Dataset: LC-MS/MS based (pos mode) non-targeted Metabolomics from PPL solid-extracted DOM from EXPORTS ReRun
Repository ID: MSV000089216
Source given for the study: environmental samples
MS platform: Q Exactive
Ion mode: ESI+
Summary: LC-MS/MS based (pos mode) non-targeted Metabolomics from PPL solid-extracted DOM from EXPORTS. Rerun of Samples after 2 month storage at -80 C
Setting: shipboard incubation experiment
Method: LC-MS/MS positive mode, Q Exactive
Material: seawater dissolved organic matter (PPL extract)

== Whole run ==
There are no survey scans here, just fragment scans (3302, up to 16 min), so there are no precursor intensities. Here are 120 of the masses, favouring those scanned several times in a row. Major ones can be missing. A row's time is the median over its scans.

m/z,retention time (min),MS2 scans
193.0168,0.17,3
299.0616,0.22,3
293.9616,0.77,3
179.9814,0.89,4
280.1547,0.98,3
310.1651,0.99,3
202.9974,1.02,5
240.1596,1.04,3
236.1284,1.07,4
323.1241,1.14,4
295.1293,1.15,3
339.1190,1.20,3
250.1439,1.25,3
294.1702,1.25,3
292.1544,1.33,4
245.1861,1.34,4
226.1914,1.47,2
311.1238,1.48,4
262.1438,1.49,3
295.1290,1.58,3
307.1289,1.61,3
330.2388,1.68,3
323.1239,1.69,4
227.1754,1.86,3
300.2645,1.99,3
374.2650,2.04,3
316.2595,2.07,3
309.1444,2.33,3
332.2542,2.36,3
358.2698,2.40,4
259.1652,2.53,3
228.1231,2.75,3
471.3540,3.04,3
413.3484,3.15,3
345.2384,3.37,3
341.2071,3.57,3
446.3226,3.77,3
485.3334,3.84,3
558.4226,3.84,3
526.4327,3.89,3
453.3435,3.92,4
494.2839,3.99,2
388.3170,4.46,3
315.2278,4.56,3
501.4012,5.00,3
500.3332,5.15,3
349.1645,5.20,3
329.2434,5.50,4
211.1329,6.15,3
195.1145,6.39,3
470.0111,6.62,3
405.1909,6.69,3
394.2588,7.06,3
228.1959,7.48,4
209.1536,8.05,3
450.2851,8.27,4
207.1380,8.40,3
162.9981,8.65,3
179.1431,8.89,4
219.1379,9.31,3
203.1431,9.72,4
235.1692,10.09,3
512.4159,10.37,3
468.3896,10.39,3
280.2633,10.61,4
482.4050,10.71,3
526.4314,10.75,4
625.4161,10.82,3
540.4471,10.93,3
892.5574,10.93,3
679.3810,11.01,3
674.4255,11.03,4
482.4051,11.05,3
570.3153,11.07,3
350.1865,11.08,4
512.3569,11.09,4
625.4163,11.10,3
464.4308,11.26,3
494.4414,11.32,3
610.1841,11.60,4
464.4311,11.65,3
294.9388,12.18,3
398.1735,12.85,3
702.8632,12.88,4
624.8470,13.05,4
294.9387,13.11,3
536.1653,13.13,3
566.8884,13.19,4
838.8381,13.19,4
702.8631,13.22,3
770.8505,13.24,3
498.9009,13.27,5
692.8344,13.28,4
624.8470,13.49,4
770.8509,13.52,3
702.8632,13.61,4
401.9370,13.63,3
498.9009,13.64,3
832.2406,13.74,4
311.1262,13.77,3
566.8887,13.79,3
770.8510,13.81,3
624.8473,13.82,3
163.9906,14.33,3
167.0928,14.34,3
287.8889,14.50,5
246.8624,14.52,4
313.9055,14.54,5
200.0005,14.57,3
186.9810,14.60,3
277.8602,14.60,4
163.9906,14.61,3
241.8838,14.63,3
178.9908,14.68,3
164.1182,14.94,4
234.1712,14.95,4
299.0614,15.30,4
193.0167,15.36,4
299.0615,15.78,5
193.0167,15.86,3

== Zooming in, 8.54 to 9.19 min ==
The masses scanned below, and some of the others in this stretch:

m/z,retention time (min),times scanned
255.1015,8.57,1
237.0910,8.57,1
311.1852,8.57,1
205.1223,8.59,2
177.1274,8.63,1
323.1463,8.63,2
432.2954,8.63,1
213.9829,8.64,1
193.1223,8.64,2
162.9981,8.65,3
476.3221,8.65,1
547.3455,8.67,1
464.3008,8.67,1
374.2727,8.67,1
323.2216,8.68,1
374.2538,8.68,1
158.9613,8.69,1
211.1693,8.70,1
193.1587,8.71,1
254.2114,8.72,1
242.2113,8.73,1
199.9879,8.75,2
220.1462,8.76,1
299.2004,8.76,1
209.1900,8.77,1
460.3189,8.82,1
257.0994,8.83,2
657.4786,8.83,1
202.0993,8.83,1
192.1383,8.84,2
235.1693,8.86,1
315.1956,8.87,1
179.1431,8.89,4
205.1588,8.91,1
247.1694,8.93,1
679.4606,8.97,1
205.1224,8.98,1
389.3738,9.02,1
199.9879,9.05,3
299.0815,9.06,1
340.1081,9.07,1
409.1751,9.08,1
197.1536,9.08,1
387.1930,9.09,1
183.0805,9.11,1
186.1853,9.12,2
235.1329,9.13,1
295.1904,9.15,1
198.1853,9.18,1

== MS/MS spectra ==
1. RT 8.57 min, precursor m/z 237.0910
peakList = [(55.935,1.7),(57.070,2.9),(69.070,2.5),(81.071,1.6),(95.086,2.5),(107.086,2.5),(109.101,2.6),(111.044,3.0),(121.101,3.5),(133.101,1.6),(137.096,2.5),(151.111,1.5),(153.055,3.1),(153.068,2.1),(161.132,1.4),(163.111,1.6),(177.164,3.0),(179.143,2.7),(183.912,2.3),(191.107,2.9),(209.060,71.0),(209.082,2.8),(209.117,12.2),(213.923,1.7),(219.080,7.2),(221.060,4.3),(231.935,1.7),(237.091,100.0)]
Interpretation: Likely formula C16H12O2 ([M+H]+, ion C16H13O2+). Estimated probability 0.77.
Annotated peaks: 237.091 = precursor; 221.060 = C15H9O2+; 219.080 = C16H11O+; 209.060 = C14H9O2+; 111.044 = C6H7O2+
Possible structures for C16H12O2 [M+H]+ (probability): 2-Ethylanthraquinone, CCc1ccc2c(c1)C(=O)c1ccccc1C2=O: 0.09; 1-prop-2-enylxanthen-9-one, C=CCc1cccc2oc3ccccc3c(=O)c12: 0.05; something else: 0.86

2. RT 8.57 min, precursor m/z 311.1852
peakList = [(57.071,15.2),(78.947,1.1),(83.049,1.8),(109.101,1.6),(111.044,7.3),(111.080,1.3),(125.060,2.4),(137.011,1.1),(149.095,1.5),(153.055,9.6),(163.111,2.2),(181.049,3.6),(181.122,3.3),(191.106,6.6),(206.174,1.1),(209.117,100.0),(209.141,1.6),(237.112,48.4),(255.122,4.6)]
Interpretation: Likely formula C17H26O5 ([M+H]+, ion C17H27O5+). Estimated probability 0.88.
Annotated peaks: 237.112 = C13H17O4+; 209.117 = C12H17O3+; 153.055 = C8H9O3+; 111.044 = C6H7O2+; 57.071 = C4H9+

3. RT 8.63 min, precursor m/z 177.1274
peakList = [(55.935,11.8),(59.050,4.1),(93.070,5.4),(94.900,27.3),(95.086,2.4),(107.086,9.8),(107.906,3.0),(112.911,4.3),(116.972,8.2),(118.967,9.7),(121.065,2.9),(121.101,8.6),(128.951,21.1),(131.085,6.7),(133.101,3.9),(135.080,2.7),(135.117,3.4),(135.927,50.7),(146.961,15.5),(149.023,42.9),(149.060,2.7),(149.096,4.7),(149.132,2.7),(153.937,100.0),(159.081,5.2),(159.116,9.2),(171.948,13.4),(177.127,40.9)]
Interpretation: Likely formula C12H16O ([M+H]+, ion C12H17O+). Some main peaks are unassigned, so the spectrum may be mixed.

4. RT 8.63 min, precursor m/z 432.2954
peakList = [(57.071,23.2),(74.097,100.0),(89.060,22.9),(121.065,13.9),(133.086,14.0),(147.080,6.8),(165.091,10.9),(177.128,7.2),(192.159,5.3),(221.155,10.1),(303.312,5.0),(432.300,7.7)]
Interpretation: Ion formula C22H42NO7+; adduct and structure open. Estimated probability 0.99.
Annotated peaks: 432.300 = precursor; 192.159 = C9H22NO3+; 177.128 = C12H17O+; 165.091 = C10H13O2+; 147.080 = C10H11O+; 133.086 = C6H13O3+; 121.065 = C8H9O+; 89.060 = C4H9O2+; 57.071 = C4H9+

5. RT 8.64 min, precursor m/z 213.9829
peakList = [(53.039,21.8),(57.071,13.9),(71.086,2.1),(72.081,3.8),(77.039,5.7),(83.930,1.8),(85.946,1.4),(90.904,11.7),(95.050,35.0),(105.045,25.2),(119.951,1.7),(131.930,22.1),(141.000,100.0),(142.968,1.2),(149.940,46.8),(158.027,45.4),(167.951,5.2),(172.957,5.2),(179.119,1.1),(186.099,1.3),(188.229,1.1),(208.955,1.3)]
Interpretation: Reads as inorganic or metal-containing ion. A better scan would help confirm this. Estimated probability 0.78.

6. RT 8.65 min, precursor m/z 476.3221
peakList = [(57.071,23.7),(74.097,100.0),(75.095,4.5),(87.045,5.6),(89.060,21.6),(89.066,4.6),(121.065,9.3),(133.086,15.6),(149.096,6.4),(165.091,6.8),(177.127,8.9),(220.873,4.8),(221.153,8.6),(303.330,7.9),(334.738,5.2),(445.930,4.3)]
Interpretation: Tentative composition C24H46NO8+. The call may need more than this one scan. Estimated probability 0.54.
Annotated peaks: 221.153 = C14H21O2+; 177.127 = C12H17O+; 165.091 = C10H13O2+; 149.096 = C10H13O+; 133.086 = C6H13O3+; 121.065 = C8H9O+; 89.060 = C4H9O2+; 87.045 = C4H7O2+; 57.071 = C4H9+

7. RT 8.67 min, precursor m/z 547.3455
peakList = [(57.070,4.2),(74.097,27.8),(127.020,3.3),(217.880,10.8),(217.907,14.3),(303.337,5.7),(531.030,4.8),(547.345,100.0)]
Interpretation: Low-mass fragments fit 74.097 C4H12N+, 57.070 C4H9+. Formula: undetermined. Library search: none.

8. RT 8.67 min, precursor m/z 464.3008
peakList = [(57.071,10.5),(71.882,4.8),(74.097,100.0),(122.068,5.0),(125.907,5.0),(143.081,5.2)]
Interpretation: Ion formula C26H42NO6+; adduct and structure open. A better scan would help confirm this. Estimated probability 0.93.
Annotated peaks: 57.071 = C4H9+

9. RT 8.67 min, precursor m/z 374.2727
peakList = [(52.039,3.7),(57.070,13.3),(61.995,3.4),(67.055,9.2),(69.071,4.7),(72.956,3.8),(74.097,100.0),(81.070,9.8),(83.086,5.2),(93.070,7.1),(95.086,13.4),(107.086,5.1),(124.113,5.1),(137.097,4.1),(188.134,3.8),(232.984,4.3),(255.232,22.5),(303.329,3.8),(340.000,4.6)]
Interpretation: Ranked ion formulas (unconfirmed): C20H40NO3S+, score 0.82. Top candidate: [M+H]+ of C20H39NO3S. Under C20H40NO3S+: peaks explained: 255.232 C16H31O2+, 137.097 C9H13O+, 124.113 C8H14N+, 107.086 C8H11+, 95.086 C7H11+, 93.070 C7H9+, 83.086 C6H11+, 81.070 C6H9+, 74.097 C4H12N+, 69.071 C5H9+, 67.055 C5H7+, 57.070 C4H9+. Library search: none.

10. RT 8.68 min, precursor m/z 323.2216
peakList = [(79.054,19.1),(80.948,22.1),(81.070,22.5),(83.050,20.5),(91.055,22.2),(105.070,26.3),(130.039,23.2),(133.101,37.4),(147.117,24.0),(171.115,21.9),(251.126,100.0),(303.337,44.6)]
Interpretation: Tentative composition C19H31O4+.

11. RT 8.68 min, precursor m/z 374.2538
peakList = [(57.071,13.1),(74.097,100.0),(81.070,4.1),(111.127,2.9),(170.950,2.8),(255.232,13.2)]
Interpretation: Tentative composition C19H36NO6+. Estimated probability 0.82.
Annotated peaks: 255.232 = C16H31O2+; 81.070 = C6H9+; 74.097 = C4H12N+; 57.071 = C4H9+

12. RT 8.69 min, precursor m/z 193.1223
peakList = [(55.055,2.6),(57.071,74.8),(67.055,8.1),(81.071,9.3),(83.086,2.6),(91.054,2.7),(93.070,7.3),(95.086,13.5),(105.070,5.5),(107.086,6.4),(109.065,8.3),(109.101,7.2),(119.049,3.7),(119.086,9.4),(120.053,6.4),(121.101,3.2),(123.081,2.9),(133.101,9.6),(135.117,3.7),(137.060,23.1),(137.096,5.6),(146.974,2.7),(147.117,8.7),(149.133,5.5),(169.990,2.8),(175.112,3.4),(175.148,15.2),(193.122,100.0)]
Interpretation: Likely formula C12H16O2 ([M+H]+, ion C12H17O2+). Estimated probability 0.85.
Annotated peaks: 193.122 = precursor; 175.112 = C12H15O+; 149.133 = C11H17+; 147.117 = C11H15+; 137.096 = C9H13O+; 137.060 = C8H9O2+; 135.117 = C10H15+; 133.101 = C10H13+; 121.101 = C9H13+; 119.086 = C9H11+; 119.049 = C8H7O+; 109.101 = C8H13+; 109.065 = C7H9O+; 107.086 = C8H11+; 105.070 = C8H9+; 95.086 = C7H11+; 93.070 = C7H9+; 81.071 = C6H9+; 67.055 = C5H7+; 57.071 = C4H9+

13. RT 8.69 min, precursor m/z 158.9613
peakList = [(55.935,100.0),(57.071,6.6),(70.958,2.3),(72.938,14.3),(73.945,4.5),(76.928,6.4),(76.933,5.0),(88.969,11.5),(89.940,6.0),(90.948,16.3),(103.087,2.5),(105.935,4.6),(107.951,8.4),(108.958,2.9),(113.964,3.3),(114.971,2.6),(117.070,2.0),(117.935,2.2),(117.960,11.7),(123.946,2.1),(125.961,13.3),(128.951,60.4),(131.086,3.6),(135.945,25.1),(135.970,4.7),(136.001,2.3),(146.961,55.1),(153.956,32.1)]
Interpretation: Reads as salt cluster ion. Estimated probability 0.80.

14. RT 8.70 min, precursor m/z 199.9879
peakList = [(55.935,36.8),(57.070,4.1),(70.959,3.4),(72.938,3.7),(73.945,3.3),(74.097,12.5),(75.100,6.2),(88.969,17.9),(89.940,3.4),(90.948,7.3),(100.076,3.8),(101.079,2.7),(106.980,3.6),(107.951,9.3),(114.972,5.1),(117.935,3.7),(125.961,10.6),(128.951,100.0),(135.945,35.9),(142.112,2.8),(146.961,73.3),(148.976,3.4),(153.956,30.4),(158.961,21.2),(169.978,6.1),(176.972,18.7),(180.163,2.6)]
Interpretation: Reads as inorganic or metal-containing ion. Estimated probability 0.80.

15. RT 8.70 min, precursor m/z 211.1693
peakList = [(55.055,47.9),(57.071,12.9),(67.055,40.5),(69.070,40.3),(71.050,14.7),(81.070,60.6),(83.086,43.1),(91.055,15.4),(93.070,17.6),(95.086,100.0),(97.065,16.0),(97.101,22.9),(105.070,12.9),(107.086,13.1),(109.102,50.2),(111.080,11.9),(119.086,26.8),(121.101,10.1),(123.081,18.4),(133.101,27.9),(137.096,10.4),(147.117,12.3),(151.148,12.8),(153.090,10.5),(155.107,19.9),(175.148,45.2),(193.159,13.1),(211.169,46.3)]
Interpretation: Likely the lipid FA 13:1;O (C13H24O3, [M+H-H2O]+). Estimated probability 0.74.
Annotated peaks: 211.169 = precursor; 193.159 = C13H21O+; 175.148 = C13H19+; 155.107 = C9H15O2+; 151.148 = C11H19+; 147.117 = C11H15+; 137.096 = C9H13O+; 133.101 = C10H13+; 123.081 = C8H11O+; 121.101 = C9H13+; 111.080 = C7H11O+; 109.102 = C8H13+; 107.086 = C8H11+; 105.070 = C8H9+; 97.101 = C7H13+; 97.065 = C6H9O+; 95.086 = C7H11+; 93.070 = C7H9+; 91.055 = C7H7+; 83.086 = C6H11+; 81.070 = C6H9+; 71.050 = C4H7O+; 69.070 = C5H9+; 67.055 = C5H7+; 57.071 = C4H9+; 55.055 = C4H7+

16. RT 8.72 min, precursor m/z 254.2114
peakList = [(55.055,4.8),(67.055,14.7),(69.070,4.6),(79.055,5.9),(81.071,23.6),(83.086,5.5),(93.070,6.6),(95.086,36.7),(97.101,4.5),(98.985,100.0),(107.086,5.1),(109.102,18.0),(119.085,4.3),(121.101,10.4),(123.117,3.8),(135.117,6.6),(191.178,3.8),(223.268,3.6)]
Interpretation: Ion formula C15H28NO2+; adduct and structure open. Estimated probability 0.96.
Annotated peaks: 135.117 = C10H15+; 121.101 = C9H13+; 119.085 = C9H11+; 109.102 = C8H13+; 107.086 = C8H11+; 97.101 = C7H13+; 95.086 = C7H11+; 93.070 = C7H9+; 83.086 = C6H11+; 81.071 = C6H9+; 79.055 = C6H7+; 69.070 = C5H9+; 67.055 = C5H7+; 55.055 = C4H7+

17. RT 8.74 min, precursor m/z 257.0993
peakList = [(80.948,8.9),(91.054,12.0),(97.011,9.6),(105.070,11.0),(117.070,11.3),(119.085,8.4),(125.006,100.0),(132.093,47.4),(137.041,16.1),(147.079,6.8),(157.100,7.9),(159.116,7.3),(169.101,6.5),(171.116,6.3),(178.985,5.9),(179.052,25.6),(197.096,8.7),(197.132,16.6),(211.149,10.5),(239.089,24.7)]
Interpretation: Precursor loses H2O to 239.089, C6H6 to 179.052. Ranked ion formulas (unconfirmed): C16H17OS+, score 0.70. Under C16H17OS+: fragment formulas: 239.089 C16H15S+, 169.101 C13H13+, 137.041 C8H9S+, 125.006 C6H5OS+, 119.085 C9H11+, 117.070 C9H9+, 105.070 C8H9+, 97.011 C5H5S+, 91.054 C7H7+. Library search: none.

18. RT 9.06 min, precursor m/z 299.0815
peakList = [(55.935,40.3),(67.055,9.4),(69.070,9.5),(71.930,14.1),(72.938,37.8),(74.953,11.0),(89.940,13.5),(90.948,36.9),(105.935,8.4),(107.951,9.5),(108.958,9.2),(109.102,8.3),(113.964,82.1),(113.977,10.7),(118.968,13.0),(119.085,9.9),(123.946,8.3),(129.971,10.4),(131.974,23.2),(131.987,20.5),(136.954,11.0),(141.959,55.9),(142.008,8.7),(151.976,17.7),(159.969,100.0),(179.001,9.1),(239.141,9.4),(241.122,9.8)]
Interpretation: Reads as inorganic or metal-containing ion. Estimated probability 0.80.

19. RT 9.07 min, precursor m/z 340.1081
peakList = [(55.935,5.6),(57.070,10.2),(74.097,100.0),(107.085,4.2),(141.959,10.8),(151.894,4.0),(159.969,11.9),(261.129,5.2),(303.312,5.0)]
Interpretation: Low-mass fragments fit 74.097 C4H12N+, 57.070 C4H9+. Formula: undetermined. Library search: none.

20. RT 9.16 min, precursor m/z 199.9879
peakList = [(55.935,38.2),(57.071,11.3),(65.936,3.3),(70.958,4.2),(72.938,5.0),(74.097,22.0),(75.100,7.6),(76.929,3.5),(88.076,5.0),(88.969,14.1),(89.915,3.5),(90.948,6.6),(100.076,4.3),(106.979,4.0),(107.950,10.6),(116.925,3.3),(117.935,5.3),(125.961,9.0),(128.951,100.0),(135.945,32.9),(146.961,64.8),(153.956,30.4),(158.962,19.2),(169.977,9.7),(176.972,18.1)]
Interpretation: Reads as inorganic or metal-containing ion. Estimated probability 0.80.

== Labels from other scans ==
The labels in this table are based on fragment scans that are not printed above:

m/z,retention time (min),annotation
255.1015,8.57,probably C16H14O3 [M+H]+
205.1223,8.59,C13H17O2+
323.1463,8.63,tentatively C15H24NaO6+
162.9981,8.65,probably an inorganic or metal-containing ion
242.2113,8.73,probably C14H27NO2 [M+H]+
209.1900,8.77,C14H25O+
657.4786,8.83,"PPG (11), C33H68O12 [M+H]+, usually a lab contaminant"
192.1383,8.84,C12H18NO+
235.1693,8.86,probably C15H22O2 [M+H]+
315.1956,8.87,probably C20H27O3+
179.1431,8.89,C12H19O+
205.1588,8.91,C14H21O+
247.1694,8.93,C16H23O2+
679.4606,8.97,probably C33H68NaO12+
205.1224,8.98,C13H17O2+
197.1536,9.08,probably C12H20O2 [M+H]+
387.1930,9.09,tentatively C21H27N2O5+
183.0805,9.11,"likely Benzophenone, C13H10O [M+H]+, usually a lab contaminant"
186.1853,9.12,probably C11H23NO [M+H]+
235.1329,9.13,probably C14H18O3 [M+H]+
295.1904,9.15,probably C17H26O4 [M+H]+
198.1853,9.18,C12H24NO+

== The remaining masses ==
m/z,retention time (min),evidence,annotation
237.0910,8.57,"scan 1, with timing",probably [M+H-H2O]+ of the molecule that gives 255.1015 (C16H14O3)
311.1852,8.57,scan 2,probably C17H26O5 [M+H]+
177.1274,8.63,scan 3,probably C12H16O [M+H]+ (the spectrum may be mixed)
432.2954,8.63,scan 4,C22H42NO7+
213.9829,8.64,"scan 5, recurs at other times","probably an inorganic or metal-containing ion (perhaps background, or a peak's tail)"
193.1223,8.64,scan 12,probably C12H16O2 [M+H]+
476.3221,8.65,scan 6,tentatively C24H46NO8+
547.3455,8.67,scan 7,no label
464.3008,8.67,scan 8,probably C26H42NO6+
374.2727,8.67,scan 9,no label
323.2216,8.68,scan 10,tentatively C19H31O4+
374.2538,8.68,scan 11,tentatively C19H36NO6+
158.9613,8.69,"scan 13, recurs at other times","probably a salt cluster ion (perhaps background, or a peak's tail)"
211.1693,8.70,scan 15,"likely FA 13:1;O, C13H24O3 [M+H-H2O]+"
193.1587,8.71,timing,probably [M+H-2H2O]+ of the molecule that gives 211.1693 (likely FA 13:1;O)
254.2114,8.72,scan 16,C15H28NO2+
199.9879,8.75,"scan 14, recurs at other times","probably an inorganic or metal-containing ion (perhaps background, or a peak's tail)"
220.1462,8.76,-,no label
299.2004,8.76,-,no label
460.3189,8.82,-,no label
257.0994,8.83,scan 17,no label
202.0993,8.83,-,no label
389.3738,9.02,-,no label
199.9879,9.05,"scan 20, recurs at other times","probably an inorganic or metal-containing ion (perhaps background, or a peak's tail)"
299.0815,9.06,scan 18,probably an inorganic or metal-containing ion
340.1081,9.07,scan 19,no label
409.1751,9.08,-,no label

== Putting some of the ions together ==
- At 8.57 min, 2 masses probably come from one molecule, C16H14O3: 255.1015 [M+H]+ and 237.0910 [M+H-H2O]+.
- At 8.70 min, 2 masses probably come from one molecule, likely FA 13:1;O (C13H24O3): 211.1693 [M+H-H2O]+ and 193.1587 [M+H-2H2O]+.